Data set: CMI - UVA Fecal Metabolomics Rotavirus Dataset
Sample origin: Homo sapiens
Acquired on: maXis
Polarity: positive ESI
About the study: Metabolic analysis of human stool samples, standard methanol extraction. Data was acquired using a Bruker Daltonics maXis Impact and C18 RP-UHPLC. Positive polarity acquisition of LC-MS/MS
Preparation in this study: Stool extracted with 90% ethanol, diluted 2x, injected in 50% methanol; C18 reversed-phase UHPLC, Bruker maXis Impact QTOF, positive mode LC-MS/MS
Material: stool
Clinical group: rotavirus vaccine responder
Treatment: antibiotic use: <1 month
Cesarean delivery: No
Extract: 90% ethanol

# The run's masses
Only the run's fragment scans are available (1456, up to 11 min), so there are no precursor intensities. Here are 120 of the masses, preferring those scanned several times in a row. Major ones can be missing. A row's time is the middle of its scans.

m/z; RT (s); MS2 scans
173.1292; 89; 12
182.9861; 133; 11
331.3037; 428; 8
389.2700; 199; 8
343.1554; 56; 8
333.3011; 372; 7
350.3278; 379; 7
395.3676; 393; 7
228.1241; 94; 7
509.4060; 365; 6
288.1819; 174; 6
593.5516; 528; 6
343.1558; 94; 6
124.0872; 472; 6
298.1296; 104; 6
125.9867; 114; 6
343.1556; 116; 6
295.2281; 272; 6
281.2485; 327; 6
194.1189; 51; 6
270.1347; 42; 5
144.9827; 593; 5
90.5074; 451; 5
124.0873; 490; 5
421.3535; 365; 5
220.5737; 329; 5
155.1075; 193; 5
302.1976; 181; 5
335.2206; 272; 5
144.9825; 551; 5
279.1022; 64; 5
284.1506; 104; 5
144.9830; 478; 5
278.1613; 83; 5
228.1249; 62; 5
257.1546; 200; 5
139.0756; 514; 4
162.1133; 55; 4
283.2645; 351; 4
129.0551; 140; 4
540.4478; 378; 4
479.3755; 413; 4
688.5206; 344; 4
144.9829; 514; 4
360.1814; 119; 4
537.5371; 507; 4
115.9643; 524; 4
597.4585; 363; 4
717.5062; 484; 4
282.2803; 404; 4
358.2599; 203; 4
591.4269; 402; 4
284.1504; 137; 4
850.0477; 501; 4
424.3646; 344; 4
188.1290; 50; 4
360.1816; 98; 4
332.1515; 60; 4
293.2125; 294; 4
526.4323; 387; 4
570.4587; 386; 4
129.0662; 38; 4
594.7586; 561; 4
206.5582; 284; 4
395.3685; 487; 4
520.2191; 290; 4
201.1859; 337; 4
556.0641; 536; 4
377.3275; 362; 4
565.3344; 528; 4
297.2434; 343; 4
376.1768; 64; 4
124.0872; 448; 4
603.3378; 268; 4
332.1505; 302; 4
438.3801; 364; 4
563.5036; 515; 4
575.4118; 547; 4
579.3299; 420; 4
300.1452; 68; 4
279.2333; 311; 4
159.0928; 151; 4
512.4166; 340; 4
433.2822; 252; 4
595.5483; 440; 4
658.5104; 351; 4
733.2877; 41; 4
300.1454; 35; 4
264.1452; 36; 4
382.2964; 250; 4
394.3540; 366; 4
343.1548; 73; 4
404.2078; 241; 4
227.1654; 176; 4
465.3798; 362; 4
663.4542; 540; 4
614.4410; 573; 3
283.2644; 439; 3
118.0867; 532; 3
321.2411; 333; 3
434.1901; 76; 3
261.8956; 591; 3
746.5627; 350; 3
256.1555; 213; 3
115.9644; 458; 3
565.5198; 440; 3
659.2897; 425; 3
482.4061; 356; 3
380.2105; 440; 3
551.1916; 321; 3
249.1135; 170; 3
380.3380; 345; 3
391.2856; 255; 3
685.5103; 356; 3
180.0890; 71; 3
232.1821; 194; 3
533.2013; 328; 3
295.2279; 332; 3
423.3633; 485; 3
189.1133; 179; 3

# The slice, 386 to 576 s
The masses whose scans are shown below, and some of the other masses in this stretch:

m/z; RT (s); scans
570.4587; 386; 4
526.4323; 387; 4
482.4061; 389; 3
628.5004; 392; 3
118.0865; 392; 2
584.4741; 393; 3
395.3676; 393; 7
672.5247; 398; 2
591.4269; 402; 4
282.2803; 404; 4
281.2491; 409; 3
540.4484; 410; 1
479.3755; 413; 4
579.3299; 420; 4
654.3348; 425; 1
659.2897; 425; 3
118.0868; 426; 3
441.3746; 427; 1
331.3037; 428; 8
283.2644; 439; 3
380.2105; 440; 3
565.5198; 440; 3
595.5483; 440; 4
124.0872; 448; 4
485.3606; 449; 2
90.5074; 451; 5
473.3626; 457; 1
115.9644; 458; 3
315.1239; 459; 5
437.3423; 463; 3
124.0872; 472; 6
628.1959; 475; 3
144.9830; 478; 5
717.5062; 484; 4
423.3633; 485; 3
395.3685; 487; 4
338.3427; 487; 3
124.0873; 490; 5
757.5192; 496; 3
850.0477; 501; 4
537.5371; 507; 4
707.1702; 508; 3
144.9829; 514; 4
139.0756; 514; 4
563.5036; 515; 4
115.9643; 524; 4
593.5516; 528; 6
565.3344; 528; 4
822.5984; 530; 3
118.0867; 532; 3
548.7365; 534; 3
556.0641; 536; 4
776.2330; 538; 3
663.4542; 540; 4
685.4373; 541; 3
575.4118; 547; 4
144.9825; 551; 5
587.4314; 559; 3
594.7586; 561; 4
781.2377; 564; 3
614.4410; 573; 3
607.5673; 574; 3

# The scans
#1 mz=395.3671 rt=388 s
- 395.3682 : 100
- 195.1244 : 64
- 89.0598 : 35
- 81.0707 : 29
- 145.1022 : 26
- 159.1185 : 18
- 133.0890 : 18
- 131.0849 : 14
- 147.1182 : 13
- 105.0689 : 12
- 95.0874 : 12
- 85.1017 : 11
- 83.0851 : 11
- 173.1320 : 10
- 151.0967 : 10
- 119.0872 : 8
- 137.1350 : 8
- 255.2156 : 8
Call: Ion formula probably C29H47+. A better scan would help confirm this.

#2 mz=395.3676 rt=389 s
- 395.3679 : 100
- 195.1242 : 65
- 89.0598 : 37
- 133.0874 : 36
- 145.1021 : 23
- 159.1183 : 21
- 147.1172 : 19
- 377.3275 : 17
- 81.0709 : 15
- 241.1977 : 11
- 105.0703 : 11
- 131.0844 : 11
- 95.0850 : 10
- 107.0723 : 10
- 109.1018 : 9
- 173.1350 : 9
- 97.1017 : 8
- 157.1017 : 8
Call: Ion formula probably C29H47+. A better scan would help confirm this.

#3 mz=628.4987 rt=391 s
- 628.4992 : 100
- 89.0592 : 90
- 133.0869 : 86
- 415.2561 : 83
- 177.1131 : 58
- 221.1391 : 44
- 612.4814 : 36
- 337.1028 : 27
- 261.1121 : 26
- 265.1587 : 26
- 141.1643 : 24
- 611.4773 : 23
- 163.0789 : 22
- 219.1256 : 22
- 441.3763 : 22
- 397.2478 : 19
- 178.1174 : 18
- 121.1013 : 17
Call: Ion formula probably C32H70NO10+. A better scan would help confirm this.
Peak formulas, by exact mass:
- 89.0592: C4H9O2+
- 121.1013: C9H13+
- 133.0869: C6H13O3+
- 141.1643: C10H21+
- 177.1131: C8H17O4+
- 219.1256: C13H17NO2+•
- 221.1391: C10H21O5+
- 265.1587: C19H21O+
- 415.2561: C18H39O10+
- 611.4773: C32H67O10+ loss of NH3
- 628.4992: C32H70NO10+ (precursor)

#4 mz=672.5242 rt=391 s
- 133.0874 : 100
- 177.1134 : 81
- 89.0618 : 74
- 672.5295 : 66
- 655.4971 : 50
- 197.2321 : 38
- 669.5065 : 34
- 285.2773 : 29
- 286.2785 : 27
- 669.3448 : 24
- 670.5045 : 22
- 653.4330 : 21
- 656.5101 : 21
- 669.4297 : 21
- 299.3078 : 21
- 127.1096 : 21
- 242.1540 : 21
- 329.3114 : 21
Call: Losses from the precursor: NH3 to 655.4971. Fragments with one fitting formula: 133.0874 C6H13O3+. Possible markers: 133.0874 (polyethylene glycol unit).

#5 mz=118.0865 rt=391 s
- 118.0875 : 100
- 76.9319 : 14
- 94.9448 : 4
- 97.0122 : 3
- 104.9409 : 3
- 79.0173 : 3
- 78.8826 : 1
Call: Ion formula probably C5H12NO2+. A better scan would help confirm this.

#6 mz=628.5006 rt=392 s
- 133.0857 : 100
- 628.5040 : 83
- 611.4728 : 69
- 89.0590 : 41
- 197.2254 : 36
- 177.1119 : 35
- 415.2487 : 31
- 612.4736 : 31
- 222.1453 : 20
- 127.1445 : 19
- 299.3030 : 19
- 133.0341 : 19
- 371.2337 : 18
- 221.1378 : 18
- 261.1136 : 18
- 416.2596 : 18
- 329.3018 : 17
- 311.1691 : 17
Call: Ion formula probably C32H70NO10+.

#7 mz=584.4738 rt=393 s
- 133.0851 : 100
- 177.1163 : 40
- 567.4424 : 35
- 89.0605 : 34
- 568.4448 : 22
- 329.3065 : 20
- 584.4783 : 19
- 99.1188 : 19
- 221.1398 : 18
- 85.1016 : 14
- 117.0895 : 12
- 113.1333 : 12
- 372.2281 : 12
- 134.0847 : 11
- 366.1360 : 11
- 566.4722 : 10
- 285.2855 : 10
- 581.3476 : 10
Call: Ion formula probably C30H66NO9+. A better scan would help confirm this.

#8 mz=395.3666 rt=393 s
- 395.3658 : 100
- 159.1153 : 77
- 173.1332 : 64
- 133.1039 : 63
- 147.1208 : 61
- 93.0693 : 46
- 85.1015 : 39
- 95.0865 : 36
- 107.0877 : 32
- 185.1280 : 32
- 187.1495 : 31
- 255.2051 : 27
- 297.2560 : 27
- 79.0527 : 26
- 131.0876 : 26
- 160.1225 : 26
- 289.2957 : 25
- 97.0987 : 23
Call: Ion formula C29H47+; adduct and structure open. A better scan would help confirm this. Some main peaks are unassigned, so the spectrum may be mixed.

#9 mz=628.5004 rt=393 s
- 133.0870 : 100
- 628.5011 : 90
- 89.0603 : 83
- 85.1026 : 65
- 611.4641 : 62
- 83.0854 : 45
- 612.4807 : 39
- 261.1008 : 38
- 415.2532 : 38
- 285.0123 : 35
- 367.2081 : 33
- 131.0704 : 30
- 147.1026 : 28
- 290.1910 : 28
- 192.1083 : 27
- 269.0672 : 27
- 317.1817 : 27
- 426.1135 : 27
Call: Ion formula probably C32H70NO10+.

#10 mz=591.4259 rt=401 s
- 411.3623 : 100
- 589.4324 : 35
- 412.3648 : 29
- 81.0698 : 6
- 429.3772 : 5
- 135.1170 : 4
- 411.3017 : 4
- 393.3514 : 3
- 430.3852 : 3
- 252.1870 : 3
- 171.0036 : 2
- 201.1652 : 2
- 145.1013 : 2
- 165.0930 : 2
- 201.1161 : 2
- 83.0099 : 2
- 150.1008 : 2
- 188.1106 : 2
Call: C35H59O7+; most likely C35H58O7 as [M+H]+. No structure assigned.
Structure candidates for C35H58O7 [M+H]+, most likely first:
- CCC(CCC(C)C1CCC2C3C(=O)C=C4CC(OC5OC(CO)C(O)C(O)C5O)CCC4(C)C3CCC12C)C(C)C (47%)
- not listed (53%)
Peak formulas, by exact mass:
- 81.0698: C6H9+
- 135.1170: C10H15+
- 411.3623: C29H47O+

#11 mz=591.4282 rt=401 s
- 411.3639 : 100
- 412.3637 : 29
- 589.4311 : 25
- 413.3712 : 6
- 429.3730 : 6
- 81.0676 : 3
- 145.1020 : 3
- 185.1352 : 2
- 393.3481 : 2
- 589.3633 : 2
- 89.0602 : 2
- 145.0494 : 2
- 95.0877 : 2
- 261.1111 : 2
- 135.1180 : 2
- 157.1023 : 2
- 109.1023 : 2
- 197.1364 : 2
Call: C35H59O7+; most likely C35H58O7 as [M+H]+. No structure assigned.
Structure candidates for C35H58O7 [M+H]+, most likely first:
- CCC(CCC(C)C1CCC2C3C(=O)C=C4CC(OC5OC(CO)C(O)C(O)C5O)CCC4(C)C3CCC12C)C(C)C (47%)
- not listed (53%)
Peak formulas, by exact mass:
- 411.3639: C29H47O+
- 429.3730: C29H49O2+

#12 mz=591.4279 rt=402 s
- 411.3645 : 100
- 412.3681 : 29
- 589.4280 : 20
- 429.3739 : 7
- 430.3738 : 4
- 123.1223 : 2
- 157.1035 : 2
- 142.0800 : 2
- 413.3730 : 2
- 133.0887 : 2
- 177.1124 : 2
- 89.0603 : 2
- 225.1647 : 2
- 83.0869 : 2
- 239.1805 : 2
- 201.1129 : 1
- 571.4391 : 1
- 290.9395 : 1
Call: C35H59O7+; most likely C35H58O7 as [M+H]+. No structure assigned.
Structure candidates for C35H58O7 [M+H]+, most likely first:
- CCC(CCC(C)C1CCC2C3C(=O)C=C4CC(OC5OC(CO)C(O)C(O)C5O)CCC4(C)C3CCC12C)C(C)C (47%)
- not listed (53%)
Peak formulas, by exact mass:
- 411.3645: C29H47O+
- 429.3739: C29H49O2+

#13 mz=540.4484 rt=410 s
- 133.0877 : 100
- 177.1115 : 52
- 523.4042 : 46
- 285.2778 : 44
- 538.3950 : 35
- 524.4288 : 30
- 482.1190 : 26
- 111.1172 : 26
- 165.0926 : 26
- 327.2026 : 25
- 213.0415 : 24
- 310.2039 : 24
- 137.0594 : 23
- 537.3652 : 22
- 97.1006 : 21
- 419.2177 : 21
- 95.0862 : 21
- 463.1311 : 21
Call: Ion formula probably C29H58N5O4+. The call may need more than this one scan.

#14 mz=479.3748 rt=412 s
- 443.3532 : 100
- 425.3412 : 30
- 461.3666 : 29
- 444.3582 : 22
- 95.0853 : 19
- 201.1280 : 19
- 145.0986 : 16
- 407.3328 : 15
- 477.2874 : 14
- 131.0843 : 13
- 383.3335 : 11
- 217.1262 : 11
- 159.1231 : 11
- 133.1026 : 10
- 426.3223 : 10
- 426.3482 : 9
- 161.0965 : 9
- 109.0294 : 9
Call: Ion formula C29H51O5+; adduct and structure open.
Peak formulas, by exact mass:
- 95.0853: C7H11+
- 109.0294: C6H5O2+
- 133.1026: C10H13+
- 161.0965: C11H13O+
- 201.1280: C14H17O+
- 383.3335: C27H43O+
- 407.3328: C29H43O+
- 425.3412: C29H45O2+ loss of 3 H2O
- 443.3532: C29H47O3+ loss of 2 H2O
- 461.3666: C29H49O4+ loss of H2O

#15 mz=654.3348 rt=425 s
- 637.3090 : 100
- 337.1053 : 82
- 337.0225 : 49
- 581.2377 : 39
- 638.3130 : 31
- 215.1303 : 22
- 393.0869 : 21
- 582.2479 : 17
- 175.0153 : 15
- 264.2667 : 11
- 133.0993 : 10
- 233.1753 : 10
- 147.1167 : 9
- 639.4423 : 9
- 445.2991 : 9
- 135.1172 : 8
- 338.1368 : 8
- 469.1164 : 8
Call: Ion formula probably C33H54NO8P2+. The call may need more than this one scan.

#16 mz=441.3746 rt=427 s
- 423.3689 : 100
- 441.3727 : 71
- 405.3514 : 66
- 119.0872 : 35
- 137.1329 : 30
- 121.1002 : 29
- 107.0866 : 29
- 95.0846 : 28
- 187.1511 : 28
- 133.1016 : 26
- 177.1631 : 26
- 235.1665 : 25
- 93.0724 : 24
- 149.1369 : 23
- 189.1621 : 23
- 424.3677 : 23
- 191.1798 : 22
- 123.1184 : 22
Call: Ion formula C30H49O2+; adduct and structure open. A better scan would help confirm this.

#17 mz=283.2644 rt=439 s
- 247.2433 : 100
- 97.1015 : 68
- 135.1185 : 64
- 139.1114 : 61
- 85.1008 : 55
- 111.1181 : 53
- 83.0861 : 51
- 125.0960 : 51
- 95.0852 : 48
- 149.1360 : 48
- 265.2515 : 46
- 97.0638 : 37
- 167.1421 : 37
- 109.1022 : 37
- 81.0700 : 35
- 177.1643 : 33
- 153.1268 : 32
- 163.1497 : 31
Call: Ion formula C18H35O2+; adduct and structure open.
Peak formulas, by exact mass:
- 81.0700: C6H9+
- 83.0861: C6H11+
- 85.1008: C6H13+
- 95.0852: C7H11+
- 97.1015: C7H13+
- 109.1022: C8H13+
- 111.1181: C8H15+
- 125.0960: C8H13O+
- 139.1114: C9H15O+
- 153.1268: C10H17O+
- 247.2433: C18H31+ loss of 2 H2O

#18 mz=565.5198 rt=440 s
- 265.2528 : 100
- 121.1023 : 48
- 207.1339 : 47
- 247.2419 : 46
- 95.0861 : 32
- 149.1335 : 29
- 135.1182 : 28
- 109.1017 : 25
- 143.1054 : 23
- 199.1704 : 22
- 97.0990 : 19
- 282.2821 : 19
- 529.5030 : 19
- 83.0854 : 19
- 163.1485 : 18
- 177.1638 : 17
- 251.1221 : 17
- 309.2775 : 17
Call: Ion formula C36H69O4+; adduct and structure open.
Peak formulas, by exact mass:
- 83.0854: C6H11+
- 95.0861: C7H11+
- 109.1017: C8H13+
- 121.1023: C9H13+
- 135.1182: C10H15+
- 149.1335: C11H17+
- 163.1485: C12H19+
- 177.1638: C13H21+
- 199.1704: C12H23O2+
- 247.2419: C18H31+
- 265.2528: C18H33O+
- 529.5030: C36H65O2+ loss of 2 H2O

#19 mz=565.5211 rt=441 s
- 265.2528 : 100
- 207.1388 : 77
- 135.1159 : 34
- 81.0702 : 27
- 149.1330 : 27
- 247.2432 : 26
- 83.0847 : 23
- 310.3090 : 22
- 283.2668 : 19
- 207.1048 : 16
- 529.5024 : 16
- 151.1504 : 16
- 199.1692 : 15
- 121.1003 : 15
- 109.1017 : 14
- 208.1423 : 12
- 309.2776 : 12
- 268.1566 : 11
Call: Ion formula C36H69O4+; adduct and structure open.
Peak formulas, by exact mass:
- 81.0702: C6H9+
- 83.0847: C6H11+
- 109.1017: C8H13+
- 149.1330: C11H17+
- 199.1692: C12H23O2+
- 207.1388: C13H19O2+
- 247.2432: C18H31+
- 265.2528: C18H33O+
- 529.5024: C36H65O2+ loss of 2 H2O

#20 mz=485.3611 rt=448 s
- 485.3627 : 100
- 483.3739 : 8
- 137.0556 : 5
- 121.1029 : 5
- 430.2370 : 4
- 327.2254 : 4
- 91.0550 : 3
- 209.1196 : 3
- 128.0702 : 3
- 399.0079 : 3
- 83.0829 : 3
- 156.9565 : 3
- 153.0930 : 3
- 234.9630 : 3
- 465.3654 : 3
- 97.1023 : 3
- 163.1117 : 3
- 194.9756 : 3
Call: Ion formula probably C29H50NaO4+. This ion alone may not settle the call.

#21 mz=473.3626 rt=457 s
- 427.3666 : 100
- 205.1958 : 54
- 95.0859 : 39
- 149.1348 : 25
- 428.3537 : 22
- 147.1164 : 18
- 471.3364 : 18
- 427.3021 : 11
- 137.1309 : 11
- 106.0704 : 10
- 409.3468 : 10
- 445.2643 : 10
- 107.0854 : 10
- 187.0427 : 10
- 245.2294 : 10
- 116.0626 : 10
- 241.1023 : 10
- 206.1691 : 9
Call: Ion formula probably C30H49O4+. Some main peaks are unassigned, so the spectrum may be mixed.

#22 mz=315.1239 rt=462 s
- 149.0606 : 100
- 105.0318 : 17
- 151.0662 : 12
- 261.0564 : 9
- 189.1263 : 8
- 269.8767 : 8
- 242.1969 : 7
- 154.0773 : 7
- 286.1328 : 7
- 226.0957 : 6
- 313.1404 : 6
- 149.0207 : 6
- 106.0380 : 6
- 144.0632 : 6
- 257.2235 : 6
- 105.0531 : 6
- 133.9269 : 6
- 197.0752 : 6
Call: C18H19O5+; most likely C18H18O5 as [M+H]+. No structure assigned.
Structure candidates for C18H18O5 [M+H]+, most likely first:
- Diethylene glycol dibenzoate, O=C(OCCOCCOC(=O)c1ccccc1)c1ccccc1 (22%)
- not listed (78%)
Peak formulas, by exact mass:
- 149.0606: C9H9O2+

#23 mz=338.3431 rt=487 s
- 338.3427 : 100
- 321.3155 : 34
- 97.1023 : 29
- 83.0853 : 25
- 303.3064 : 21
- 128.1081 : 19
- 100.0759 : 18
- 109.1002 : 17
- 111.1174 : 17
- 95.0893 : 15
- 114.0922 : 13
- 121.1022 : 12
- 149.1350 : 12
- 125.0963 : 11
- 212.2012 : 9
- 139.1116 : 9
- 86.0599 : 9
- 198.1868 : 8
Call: C22H44NO+; most likely C22H43NO as [M+H]+. No structure assigned. Likely class: Fatty Acyls.
Peak formulas, by exact mass:
- 83.0853: C6H11+
- 86.0599: C4H8NO+
- 97.1023: C7H13+
- 100.0759: C5H10NO+
- 111.1174: C8H15+
- 114.0922: C6H12NO+
- 121.1022: C9H13+
- 125.0963: C8H13O+
- 128.1081: C7H14NO+
- 139.1116: C9H15O+
- 198.1868: C12H24NO+
- 212.2012: C13H26NO+
- 303.3064: C22H39+ loss of H2O + NH3
- 321.3155: C22H41O+ loss of NH3
- 338.3427: C22H44NO+ (precursor)

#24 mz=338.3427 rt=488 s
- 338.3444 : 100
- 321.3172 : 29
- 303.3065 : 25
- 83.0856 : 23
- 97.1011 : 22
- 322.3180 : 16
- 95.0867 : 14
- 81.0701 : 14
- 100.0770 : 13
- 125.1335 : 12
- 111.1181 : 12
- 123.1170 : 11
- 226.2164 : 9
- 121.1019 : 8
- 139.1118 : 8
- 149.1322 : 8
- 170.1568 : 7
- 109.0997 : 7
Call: C22H44NO+; most likely C22H43NO as [M+H]+. No structure assigned. Likely class: Fatty Acyls.
Peak formulas, by exact mass:
- 81.0701: C6H9+
- 83.0856: C6H11+
- 95.0867: C7H11+
- 97.1011: C7H13+
- 100.0770: C5H10NO+
- 111.1181: C8H15+
- 121.1019: C9H13+
- 123.1170: C9H15+
- 125.1335: C9H17+
- 139.1118: C9H15O+
- 149.1322: C11H17+
- 226.2164: C14H28NO+
- 303.3065: C22H39+ loss of H2O + NH3
- 321.3172: C22H41O+ loss of NH3
- 338.3444: C22H44NO+ (precursor)

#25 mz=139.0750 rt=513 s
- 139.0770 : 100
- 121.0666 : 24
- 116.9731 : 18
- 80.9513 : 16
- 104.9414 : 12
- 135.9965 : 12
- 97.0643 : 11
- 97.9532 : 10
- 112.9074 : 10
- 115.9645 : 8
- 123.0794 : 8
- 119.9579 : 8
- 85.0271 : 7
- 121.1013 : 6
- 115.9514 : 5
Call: Ion formula C8H11O2+; adduct and structure open. A better scan would help confirm this.

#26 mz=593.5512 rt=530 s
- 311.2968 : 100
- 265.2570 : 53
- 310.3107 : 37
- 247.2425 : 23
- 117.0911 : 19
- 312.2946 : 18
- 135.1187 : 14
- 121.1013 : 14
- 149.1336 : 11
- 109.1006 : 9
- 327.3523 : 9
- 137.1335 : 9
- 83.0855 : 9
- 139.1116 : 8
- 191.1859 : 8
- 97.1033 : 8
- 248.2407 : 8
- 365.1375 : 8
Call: Ion formula C38H73O4+; adduct and structure open.
Peak formulas, by exact mass:
- 83.0855: C6H11+
- 109.1006: C8H13+
- 117.0911: C6H13O2+
- 121.1013: C9H13+
- 137.1335: C10H17+
- 139.1116: C9H15O+
- 149.1336: C11H17+
- 247.2425: C18H31+
- 311.2968: C20H39O2+

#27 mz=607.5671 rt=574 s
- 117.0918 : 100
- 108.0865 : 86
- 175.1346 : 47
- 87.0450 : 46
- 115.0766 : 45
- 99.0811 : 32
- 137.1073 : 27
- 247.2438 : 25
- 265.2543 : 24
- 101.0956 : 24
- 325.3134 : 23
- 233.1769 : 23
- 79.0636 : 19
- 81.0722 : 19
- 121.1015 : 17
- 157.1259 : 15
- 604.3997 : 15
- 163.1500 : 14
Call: Ion formula probably C39H75O4+.
Peak formulas, by exact mass:
- 87.0450: C4H7O2+
- 99.0811: C6H11O+
- 101.0956: C6H13O+
- 115.0766: C6H11O2+
- 117.0918: C6H13O2+
- 121.1015: C9H13+
- 175.1346: C9H19O3+
- 233.1769: C12H25O4+
- 247.2438: C18H31+
- 265.2543: C18H33O+
- 325.3134: C21H41O2+

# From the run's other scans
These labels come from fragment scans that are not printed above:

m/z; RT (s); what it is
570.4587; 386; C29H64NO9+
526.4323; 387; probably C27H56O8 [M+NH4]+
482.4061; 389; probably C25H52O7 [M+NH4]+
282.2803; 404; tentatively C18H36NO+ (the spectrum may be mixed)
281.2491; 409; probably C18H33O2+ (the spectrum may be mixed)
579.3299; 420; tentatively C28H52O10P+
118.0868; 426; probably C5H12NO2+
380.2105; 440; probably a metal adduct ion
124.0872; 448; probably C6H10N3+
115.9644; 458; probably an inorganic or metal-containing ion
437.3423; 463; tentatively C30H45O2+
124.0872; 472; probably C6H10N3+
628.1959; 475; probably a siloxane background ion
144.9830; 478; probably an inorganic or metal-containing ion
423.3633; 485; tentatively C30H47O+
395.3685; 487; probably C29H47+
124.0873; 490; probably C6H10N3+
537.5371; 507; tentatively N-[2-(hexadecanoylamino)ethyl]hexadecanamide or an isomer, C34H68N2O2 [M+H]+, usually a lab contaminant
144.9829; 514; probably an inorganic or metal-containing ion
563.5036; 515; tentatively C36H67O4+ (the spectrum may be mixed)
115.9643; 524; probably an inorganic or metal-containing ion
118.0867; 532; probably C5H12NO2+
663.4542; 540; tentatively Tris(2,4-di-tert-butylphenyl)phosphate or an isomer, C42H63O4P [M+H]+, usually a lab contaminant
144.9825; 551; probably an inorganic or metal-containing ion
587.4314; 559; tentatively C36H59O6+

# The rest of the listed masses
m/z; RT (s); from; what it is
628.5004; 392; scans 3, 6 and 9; tentatively C32H70NO10+
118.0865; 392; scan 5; tentatively C5H12NO2+
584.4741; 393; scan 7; tentatively C30H66NO9+
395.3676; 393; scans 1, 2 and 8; tentatively C29H47+
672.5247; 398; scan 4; not assigned
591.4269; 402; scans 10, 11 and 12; probably C35H58O7 [M+H]+
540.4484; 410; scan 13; tentatively C29H58N5O4+
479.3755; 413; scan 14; C29H51O5+
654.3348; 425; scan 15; tentatively C33H54NO8P2+
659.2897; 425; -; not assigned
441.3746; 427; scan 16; probably C30H49O2+
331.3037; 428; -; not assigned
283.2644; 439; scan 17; C18H35O2+
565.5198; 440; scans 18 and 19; C36H69O4+
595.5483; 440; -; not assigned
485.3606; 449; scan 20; tentatively C29H50NaO4+
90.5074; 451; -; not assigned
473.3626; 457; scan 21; tentatively C30H49O4+ (the spectrum may be mixed)
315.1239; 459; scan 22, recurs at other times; probably C18H18O5 [M+H]+ (perhaps background, or a peak's tail)
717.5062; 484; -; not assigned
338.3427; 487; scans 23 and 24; probably C22H43NO [M+H]+
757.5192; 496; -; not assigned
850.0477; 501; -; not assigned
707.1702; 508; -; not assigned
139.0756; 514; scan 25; probably C8H11O2+
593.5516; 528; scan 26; C38H73O4+
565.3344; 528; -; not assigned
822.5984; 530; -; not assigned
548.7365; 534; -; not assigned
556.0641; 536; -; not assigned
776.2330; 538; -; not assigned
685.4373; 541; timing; probably [M+Na]+ of the molecule that gives 663.4542 (tentatively Tris(2,4-di-tert-butylphenyl)phosphate or an isomer), usually a lab contaminant
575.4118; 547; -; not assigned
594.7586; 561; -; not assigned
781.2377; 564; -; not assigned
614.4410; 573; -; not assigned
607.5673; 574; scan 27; tentatively C39H75O4+

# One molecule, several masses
- At 540 s, 2 masses probably come from one molecule, tentatively Tris(2,4-di-tert-butylphenyl)phosphate or an isomer (C42H63O4P), usually a lab contaminant: 663.4542 [M+H]+ and 685.4373 [M+Na]+.